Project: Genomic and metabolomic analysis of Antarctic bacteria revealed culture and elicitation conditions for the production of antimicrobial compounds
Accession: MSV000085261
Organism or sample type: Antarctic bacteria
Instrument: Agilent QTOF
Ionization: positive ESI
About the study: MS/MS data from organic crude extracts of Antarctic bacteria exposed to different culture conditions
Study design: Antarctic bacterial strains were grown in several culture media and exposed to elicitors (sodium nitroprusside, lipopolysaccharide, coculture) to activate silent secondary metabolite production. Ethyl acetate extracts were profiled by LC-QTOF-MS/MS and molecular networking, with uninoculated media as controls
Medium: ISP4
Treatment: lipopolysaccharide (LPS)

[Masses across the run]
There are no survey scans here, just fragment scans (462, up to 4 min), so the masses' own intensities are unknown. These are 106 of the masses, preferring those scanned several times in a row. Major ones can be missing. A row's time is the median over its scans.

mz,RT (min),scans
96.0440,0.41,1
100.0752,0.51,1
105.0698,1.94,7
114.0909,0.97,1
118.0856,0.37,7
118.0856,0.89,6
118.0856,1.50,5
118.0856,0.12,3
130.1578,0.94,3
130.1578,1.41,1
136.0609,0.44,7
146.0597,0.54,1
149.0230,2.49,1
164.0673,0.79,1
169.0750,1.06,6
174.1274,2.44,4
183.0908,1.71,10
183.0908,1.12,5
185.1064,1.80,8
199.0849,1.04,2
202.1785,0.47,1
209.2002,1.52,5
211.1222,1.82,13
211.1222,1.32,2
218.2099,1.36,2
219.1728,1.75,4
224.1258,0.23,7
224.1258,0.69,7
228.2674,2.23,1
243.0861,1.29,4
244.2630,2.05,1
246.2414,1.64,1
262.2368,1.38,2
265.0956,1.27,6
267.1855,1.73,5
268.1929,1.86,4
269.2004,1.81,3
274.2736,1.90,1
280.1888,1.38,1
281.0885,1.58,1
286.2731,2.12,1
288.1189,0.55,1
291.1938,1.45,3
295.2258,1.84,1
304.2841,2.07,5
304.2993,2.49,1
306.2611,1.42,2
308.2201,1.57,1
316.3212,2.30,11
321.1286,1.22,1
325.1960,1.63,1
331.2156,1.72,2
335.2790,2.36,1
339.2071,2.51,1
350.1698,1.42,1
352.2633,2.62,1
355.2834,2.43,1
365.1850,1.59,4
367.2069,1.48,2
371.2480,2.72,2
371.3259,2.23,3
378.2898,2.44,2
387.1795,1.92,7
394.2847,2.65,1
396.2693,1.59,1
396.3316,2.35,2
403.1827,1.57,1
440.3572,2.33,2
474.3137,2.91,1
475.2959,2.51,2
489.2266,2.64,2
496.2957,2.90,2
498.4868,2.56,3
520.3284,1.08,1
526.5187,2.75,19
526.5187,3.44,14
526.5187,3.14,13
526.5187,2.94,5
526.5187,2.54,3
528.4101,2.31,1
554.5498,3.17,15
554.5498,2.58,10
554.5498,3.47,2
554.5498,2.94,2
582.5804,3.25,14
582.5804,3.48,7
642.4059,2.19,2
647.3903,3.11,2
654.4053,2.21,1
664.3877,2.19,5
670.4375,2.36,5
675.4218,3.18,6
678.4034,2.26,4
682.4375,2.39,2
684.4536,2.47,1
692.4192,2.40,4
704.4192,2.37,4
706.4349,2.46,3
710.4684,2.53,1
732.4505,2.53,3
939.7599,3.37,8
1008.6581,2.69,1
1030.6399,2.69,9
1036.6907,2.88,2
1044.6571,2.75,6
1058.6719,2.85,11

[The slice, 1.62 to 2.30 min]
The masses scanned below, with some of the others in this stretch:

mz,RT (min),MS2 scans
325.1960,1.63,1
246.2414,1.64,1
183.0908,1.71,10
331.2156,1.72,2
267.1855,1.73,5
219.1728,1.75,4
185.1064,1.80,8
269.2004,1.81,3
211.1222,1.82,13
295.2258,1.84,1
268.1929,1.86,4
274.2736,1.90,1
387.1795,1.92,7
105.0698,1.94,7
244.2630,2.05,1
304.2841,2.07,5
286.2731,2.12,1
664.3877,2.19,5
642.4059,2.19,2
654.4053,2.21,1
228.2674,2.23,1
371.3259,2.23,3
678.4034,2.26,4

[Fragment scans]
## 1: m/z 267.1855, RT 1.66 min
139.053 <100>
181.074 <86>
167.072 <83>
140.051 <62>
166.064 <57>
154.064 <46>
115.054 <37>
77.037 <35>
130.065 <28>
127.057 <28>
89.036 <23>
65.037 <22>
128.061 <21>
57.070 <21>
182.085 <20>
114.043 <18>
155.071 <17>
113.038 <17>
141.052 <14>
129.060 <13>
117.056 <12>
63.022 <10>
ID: Likely calcium adduct ion: CaC14H29NO+.

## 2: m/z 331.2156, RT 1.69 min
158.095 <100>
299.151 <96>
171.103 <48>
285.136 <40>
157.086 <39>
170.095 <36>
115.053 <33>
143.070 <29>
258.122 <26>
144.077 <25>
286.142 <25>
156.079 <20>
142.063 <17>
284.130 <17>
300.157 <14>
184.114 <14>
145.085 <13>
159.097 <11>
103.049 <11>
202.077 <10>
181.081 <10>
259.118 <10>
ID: Tentative composition C23H27N2+. This scan alone may not settle the call. Some main peaks are unassigned, so the spectrum may be mixed.

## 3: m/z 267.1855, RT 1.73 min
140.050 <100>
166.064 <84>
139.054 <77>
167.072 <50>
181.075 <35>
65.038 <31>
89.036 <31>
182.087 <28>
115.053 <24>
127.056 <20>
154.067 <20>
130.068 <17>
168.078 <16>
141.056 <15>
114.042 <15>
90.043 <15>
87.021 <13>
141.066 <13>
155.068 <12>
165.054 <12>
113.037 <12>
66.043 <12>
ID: Likely calcium adduct ion: CaC14H29NO+.

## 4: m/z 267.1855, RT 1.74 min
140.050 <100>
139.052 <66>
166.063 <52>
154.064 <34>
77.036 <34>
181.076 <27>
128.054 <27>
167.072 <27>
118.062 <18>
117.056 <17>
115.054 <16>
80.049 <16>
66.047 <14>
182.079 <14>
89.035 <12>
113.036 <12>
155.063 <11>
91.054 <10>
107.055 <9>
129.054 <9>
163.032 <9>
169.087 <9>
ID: Likely calcium adduct ion: CaC14H29NO+.

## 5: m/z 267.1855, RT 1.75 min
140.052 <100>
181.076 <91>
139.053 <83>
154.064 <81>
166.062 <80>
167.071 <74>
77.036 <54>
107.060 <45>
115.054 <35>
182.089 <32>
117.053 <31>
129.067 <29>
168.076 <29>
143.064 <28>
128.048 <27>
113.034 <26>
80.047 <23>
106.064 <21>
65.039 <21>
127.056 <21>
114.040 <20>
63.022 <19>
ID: Likely calcium adduct ion: CaC14H29NO+.

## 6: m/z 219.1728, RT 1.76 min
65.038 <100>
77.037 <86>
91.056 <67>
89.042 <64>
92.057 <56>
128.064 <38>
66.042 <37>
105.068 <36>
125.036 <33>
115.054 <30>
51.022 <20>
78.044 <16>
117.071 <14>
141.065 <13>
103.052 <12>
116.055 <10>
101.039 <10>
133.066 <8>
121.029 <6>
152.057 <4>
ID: The ion is C15H23O+. This scan alone may not settle the call. Some main peaks are unassigned, so the spectrum may be mixed.

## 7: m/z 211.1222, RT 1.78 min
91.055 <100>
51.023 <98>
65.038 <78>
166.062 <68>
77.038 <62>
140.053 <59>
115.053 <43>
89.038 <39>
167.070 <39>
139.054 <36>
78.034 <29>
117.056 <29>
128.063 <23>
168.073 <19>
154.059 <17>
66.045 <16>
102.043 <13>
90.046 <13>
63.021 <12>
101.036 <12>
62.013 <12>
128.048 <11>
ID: Likely formula C14H14N2 ([M+H]+, ion C14H15N2+).
Chance of each structure for C14H14N2 [M+H]+:
- N,N-diphenylaziridin-1-amine, c1ccc(N(c2ccccc2)N2CC2)cc1: 0.07
- 2-ethenyl-1,1-diphenylhydrazine, C=CNN(c1ccccc1)c1ccccc1: 0.05
- something else: 0.88
Annotated peaks:
- 139.054 C11H7+ loss of C3H8N2
- 128.048 C9H6N+ loss of C5H9N
- 115.053 C9H7+ loss of C5H8N2
- 91.055 C7H7+
- 89.038 C7H5+
- 78.034 C5H4N+
- 77.038 C6H5+
- 65.038 C5H5+
- 63.021 C5H3+
- 51.023 C4H3+

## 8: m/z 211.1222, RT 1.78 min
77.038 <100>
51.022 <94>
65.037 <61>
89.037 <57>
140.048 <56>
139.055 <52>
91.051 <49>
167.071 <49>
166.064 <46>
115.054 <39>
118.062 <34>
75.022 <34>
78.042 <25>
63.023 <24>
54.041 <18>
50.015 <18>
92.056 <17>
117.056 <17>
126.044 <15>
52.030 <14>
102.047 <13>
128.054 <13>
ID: Likely formula C14H14N2 ([M+H]+, ion C14H15N2+).
Chance of each structure for C14H14N2 [M+H]+:
- N,N-diphenylaziridin-1-amine, c1ccc(N(c2ccccc2)N2CC2)cc1: 0.07
- 2-ethenyl-1,1-diphenylhydrazine, C=CNN(c1ccccc1)c1ccccc1: 0.05
- something else: 0.88
Annotated peaks:
- 166.064 C12H8N+ loss of C2H7N
- 140.048 C10H6N+ loss of C4H9N
- 139.055 C11H7+ loss of C3H8N2
- 115.054 C9H7+ loss of C5H8N2
- 89.037 C7H5+
- 77.038 C6H5+
- 63.023 C5H3+
- 51.022 C4H3+

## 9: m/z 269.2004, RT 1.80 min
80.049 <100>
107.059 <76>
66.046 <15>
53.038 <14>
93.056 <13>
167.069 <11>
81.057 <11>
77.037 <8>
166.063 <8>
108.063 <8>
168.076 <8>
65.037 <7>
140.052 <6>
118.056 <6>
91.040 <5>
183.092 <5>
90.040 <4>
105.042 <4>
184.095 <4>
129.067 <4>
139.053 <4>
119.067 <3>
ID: Likely 6PPD, CC(C)CC(C)Nc1ccc(Nc2ccccc2)cc1 (C18H24N2, [M+H]+).
Chance of each structure for C18H24N2 [M+H]+:
- 6PPD, CC(C)CC(C)Nc1ccc(Nc2ccccc2)cc1: 0.89
- 4-N-hexan-2-yl-1-N-phenylbenzene-1,4-diamine, CCCCC(C)Nc1ccc(Nc2ccccc2)cc1: 0.04
- something else: 0.07
Annotated peaks:
- 183.092 C12H11N2+ loss of C6H14
- 107.059 C6H7N2+
- 80.049 C5H6N+
- 77.037 C6H5+ phenyl
- 65.037 C5H5+
- 53.038 C4H5+

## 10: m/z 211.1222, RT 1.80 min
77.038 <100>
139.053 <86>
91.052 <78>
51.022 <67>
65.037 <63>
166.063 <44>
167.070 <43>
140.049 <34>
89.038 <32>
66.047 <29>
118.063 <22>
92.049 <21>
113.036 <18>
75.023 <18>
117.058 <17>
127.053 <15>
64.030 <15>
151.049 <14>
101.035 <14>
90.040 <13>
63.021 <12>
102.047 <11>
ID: Likely formula C14H14N2 ([M+H]+, ion C14H15N2+).
Chance of each structure for C14H14N2 [M+H]+:
- N,N-diphenylaziridin-1-amine, c1ccc(N(c2ccccc2)N2CC2)cc1: 0.07
- 2-ethenyl-1,1-diphenylhydrazine, C=CNN(c1ccccc1)c1ccccc1: 0.05
- something else: 0.88
Annotated peaks:
- 166.063 C12H8N+ loss of C2H7N
- 140.049 C10H6N+ loss of C4H9N
- 139.053 C11H7+ loss of C3H8N2
- 127.053 C10H7+ loss of C4H8N2
- 92.049 C6H6N+
- 89.038 C7H5+
- 77.038 C6H5+
- 65.037 C5H5+
- 51.022 C4H3+

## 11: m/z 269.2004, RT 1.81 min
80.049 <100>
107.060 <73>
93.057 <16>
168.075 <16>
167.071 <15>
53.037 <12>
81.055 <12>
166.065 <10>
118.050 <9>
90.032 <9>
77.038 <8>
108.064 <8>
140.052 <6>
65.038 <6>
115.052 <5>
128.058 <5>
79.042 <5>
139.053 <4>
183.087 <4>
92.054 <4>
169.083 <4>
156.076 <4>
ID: Likely 6PPD, CC(C)CC(C)Nc1ccc(Nc2ccccc2)cc1 (C18H24N2, [M+H]+).
Chance of each structure for C18H24N2 [M+H]+:
- 6PPD, CC(C)CC(C)Nc1ccc(Nc2ccccc2)cc1: 0.88
- 4-N-hexan-2-yl-1-N-phenylbenzene-1,4-diamine, CCCCC(C)Nc1ccc(Nc2ccccc2)cc1: 0.04
- something else: 0.08
Annotated peaks:
- 139.053 C11H7+
- 107.060 C6H7N2+
- 80.049 C5H6N+
- 77.038 C6H5+ phenyl
- 65.038 C5H5+
- 53.037 C4H5+

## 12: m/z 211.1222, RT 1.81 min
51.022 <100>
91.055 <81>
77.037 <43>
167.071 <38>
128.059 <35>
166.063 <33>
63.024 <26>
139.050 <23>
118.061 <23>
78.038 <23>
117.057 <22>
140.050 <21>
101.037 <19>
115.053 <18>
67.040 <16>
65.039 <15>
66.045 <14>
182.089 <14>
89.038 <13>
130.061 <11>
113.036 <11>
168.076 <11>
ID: Likely formula C14H14N2 ([M+H]+, ion C14H15N2+).
Chance of each structure for C14H14N2 [M+H]+:
- N,N-diphenylaziridin-1-amine, c1ccc(N(c2ccccc2)N2CC2)cc1: 0.07
- 2-ethenyl-1,1-diphenylhydrazine, C=CNN(c1ccccc1)c1ccccc1: 0.05
- something else: 0.88
Annotated peaks:
- 166.063 C12H8N+ loss of C2H7N
- 140.050 C10H6N+ loss of C4H9N
- 115.053 C9H7+ loss of C5H8N2
- 101.037 C8H5+
- 91.055 C7H7+
- 89.038 C7H5+
- 77.037 C6H5+
- 65.039 C5H5+
- 63.024 C5H3+
- 51.022 C4H3+

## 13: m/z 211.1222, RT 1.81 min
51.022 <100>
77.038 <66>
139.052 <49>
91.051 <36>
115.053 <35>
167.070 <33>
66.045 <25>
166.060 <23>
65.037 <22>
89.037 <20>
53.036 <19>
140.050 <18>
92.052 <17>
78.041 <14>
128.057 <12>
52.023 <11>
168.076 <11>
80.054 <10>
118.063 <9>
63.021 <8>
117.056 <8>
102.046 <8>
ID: Likely formula C14H14N2 ([M+H]+, ion C14H15N2+).
Chance of each structure for C14H14N2 [M+H]+:
- N,N-diphenylaziridin-1-amine, c1ccc(N(c2ccccc2)N2CC2)cc1: 0.07
- 2-ethenyl-1,1-diphenylhydrazine, C=CNN(c1ccccc1)c1ccccc1: 0.05
- something else: 0.88
Annotated peaks:
- 140.050 C10H6N+ loss of C4H9N
- 139.052 C11H7+ loss of C3H8N2
- 118.063 C8H8N+ loss of C6H7N
- 115.053 C9H7+ loss of C5H8N2
- 77.038 C6H5+
- 65.037 C5H5+
- 63.021 C5H3+
- 51.022 C4H3+

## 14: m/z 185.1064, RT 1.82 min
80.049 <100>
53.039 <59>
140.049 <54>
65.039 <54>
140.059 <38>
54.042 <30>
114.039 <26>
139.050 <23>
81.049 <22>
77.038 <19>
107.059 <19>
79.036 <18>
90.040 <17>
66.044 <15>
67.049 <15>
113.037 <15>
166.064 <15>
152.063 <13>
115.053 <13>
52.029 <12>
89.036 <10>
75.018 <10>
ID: Likely formula C12H12N2 ([M+H]+, ion C12H13N2+). This scan alone may not settle the call.
Chance of each structure for C12H12N2 [M+H]+:
- N-Phenyl-1,4-benzenediamine, Nc1ccc(Nc2ccccc2)cc1: 0.13
- 2-N-phenylbenzene-1,2-diamine, Nc1ccccc1Nc1ccccc1: 0.06
- something else: 0.81
Annotated peaks:
- 140.049 C10H6N+ loss of C2H7N
- 115.053 C9H7+ loss of C3H6N2
- 113.037 C9H5+ loss of C3H8N2
- 107.059 C6H7N2+ loss of C6H6
- 80.049 C5H6N+
- 77.038 C6H5+
- 65.039 C5H5+
- 53.039 C4H5+

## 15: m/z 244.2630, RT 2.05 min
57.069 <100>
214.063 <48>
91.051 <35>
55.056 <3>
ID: The ion is C15H34NO+.
Annotated peaks:
- 57.069 C4H9+

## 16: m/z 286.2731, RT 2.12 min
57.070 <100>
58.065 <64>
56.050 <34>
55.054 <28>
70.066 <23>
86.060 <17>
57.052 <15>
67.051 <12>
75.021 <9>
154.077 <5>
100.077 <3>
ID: The ion is C17H36NO2+.
Annotated peaks:
- 86.060 C4H8NO+
- 70.066 C4H8N+
- 58.065 C3H8N+
- 57.070 C4H9+
- 56.050 C3H6N+
- 55.054 C4H7+

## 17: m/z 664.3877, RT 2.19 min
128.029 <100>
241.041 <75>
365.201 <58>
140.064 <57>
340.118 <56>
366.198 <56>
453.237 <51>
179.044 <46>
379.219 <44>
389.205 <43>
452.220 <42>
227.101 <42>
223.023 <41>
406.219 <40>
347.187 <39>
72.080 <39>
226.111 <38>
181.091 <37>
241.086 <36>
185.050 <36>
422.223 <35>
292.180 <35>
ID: Tentative composition C31H55N5NaO9+. Another ion of the same compound would help confirm this.
Annotated peaks:
- 453.237 C21H33N4O7+
- 452.220 C21H35NNaO8+
- 241.086 C15H13O3+
- 181.091 C4H13N4O4+
- 72.080 C4H10N+

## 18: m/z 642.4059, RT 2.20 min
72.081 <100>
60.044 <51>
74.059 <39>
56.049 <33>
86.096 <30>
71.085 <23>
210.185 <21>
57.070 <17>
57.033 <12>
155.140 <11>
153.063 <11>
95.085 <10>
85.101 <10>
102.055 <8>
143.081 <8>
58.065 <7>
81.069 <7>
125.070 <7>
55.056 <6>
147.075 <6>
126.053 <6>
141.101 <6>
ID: Tentative composition C31H56N5O9+.
Annotated peaks:
- 210.185 C13H24NO+
- 143.081 C6H11N2O2+
- 141.101 C7H13N2O+
- 125.070 C6H9N2O+
- 102.055 C4H8NO2+
- 95.085 C7H11+
- 86.096 C5H12N+
- 85.101 C6H13+
- 81.069 C6H9+
- 74.059 C3H8NO+
- 72.081 C4H10N+
- 71.085 C5H11+
- 60.044 C2H6NO+
- 58.065 C3H8N+
- 57.070 C4H9+
- 57.033 C3H5O+
- 56.049 C3H6N+
- 55.056 C4H7+

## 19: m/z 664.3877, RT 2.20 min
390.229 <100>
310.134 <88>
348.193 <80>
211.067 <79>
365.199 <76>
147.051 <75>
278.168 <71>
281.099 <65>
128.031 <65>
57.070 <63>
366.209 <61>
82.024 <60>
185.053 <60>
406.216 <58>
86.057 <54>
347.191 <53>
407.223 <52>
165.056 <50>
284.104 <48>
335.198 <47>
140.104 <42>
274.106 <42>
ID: Tentative composition C31H55N5NaO9+. Another ion of the same compound would help confirm this.
Annotated peaks:
- 278.168 C11H24N3O5+
- 165.056 C9H9O3+
- 140.104 C6H15NNaO+
- 128.031 C3H7NNaO3+
- 57.070 C4H9+

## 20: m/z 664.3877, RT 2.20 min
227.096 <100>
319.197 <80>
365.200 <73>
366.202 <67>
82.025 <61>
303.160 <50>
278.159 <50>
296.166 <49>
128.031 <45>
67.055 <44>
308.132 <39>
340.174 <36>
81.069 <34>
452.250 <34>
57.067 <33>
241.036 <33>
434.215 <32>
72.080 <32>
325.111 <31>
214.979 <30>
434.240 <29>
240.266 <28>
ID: Tentative composition C31H55N5NaO9+. Another ion of the same compound would help confirm this.
Annotated peaks:
- 240.266 C16H34N+
- 227.096 C5H15N4O6+
- 128.031 C3H7NNaO3+
- 82.025 C2H5NNaO+
- 72.080 C4H10N+
- 67.055 C5H7+

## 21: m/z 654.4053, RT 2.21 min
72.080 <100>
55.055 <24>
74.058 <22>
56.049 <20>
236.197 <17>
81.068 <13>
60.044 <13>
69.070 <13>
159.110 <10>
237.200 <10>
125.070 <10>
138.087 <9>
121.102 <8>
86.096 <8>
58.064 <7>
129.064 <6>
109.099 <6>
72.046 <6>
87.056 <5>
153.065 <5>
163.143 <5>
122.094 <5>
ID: [M+H]+ of C32H55N5O9; a weak lead is Stephensiolide E, CCCCCCC=CCCCC(=O)NC1C(=O)NC(CO)C(=O)NC(CO)C(=O)NC(C(C)C)C(=O)NC(C(C)C)C(=O)OC1C or something close to it.
Chance of each structure for C32H55N5O9 [M+H]+:
- Stephensiolide E, CCCCCCC=CCCCC(=O)NC1C(=O)NC(CO)C(=O)NC(CO)C(=O)NC(C(C)C)C(=O)NC(C(C)C)C(=O)OC1C: 0.34
- something else: 0.66
Annotated peaks:
- 236.197 C10H26N3O3+
- 163.143 C7H19N2O2+
- 153.065 C7H9N2O2+
- 138.087 C3H12N3O3+
- 125.070 C6H9N2O+
- 122.094 C3H12N3O2+
- 121.102 C9H13+
- 109.099 C8H13+
- 87.056 C3H7N2O+
- 86.096 C5H12N+
- 72.080 C4H10N+
- 69.070 C5H9+
- 60.044 C2H6NO+
- 58.064 C3H8N+
- 56.049 C3H6N+
- 55.055 C4H7+

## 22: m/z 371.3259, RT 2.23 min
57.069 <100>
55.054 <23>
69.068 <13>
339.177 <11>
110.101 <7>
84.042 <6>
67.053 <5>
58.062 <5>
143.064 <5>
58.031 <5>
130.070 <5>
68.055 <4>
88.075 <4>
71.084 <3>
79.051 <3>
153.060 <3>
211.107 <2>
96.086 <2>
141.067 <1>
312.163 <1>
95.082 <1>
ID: The ion is C21H43N2O3+. This scan alone may not settle the call.
Annotated peaks:
- 67.053 C5H7+
- 57.069 C4H9+
- 55.054 C4H7+

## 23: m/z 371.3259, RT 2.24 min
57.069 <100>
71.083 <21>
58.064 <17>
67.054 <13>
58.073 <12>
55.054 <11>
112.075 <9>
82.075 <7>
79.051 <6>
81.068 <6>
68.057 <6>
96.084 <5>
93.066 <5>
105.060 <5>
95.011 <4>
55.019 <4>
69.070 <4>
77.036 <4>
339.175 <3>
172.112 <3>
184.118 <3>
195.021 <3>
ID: The ion is C21H43N2O3+.
Annotated peaks:
- 112.075 C6H10NO+
- 95.011 C5H3O2+
- 93.066 C2H9N2O2+
- 81.068 C6H9+
- 67.054 C5H7+
- 58.064 C3H8N+
- 57.069 C4H9+
- 55.054 C4H7+

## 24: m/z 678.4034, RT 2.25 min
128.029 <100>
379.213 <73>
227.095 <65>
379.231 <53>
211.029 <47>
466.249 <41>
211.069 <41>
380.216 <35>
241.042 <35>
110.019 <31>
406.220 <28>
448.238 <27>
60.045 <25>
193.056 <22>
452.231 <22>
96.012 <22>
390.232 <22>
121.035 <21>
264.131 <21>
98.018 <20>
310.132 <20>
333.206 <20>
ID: Likely formula C32H57N5O9 ([M+Na]+, ion C32H57N5NaO9+). Another ion of the same compound would help confirm this.
Annotated peaks:
- 60.045 C2H6NO+

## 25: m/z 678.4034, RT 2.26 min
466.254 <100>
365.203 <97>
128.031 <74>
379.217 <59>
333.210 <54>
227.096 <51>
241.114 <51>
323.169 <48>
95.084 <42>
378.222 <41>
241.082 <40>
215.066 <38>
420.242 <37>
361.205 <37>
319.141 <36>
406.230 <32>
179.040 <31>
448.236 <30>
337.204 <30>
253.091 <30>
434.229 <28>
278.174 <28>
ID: Likely formula C32H57N5O9 ([M+Na]+, ion C32H57N5NaO9+). Another ion of the same compound would help confirm this.
Annotated peaks:
- 227.096 C5H15N4O6+
- 128.031 C3H7NNaO3+

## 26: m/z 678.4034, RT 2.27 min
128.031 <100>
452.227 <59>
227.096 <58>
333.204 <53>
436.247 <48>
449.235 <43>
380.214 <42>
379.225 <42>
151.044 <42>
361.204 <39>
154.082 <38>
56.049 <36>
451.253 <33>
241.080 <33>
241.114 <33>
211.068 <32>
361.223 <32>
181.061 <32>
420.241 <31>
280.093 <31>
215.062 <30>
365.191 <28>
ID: Likely formula C32H57N5O9 ([M+Na]+, ion C32H57N5NaO9+). Another ion of the same compound would help confirm this.
Annotated peaks:
- 227.096 C5H15N4O6+
- 154.082 C3H12N3O4+
- 128.031 C3H7NNaO3+
- 56.049 C3H6N+

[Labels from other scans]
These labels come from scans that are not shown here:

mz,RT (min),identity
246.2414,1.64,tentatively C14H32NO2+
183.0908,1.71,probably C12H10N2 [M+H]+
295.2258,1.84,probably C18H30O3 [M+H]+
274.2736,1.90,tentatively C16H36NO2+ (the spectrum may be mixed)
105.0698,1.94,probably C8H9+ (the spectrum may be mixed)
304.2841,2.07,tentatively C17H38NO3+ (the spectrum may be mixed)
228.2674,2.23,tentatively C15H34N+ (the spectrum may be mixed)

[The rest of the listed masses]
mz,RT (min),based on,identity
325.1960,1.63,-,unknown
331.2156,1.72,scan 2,tentatively C23H27N2+ (the spectrum may be mixed)
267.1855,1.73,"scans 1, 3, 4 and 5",probably a calcium adduct ion
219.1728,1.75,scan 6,probably C15H23O+ (the spectrum may be mixed)
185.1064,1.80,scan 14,probably C12H12N2 [M+H]+
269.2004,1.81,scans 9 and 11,"likely 6PPD, C18H24N2 [M+H]+, usually a lab contaminant"
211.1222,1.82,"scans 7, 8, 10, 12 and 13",probably C14H14N2 [M+H]+
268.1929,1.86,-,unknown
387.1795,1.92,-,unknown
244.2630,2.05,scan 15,C15H34NO+
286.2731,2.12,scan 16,C17H36NO2+
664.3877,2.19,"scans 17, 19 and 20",tentatively C31H55N5NaO9+
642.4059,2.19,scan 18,tentatively C31H56N5O9+
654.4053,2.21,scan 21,"tentatively Stephensiolide E or an isomer, C32H55N5O9 [M+H]+"
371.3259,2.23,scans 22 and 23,probably C21H43N2O3+
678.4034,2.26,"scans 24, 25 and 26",probably C32H57N5O9 [M+Na]+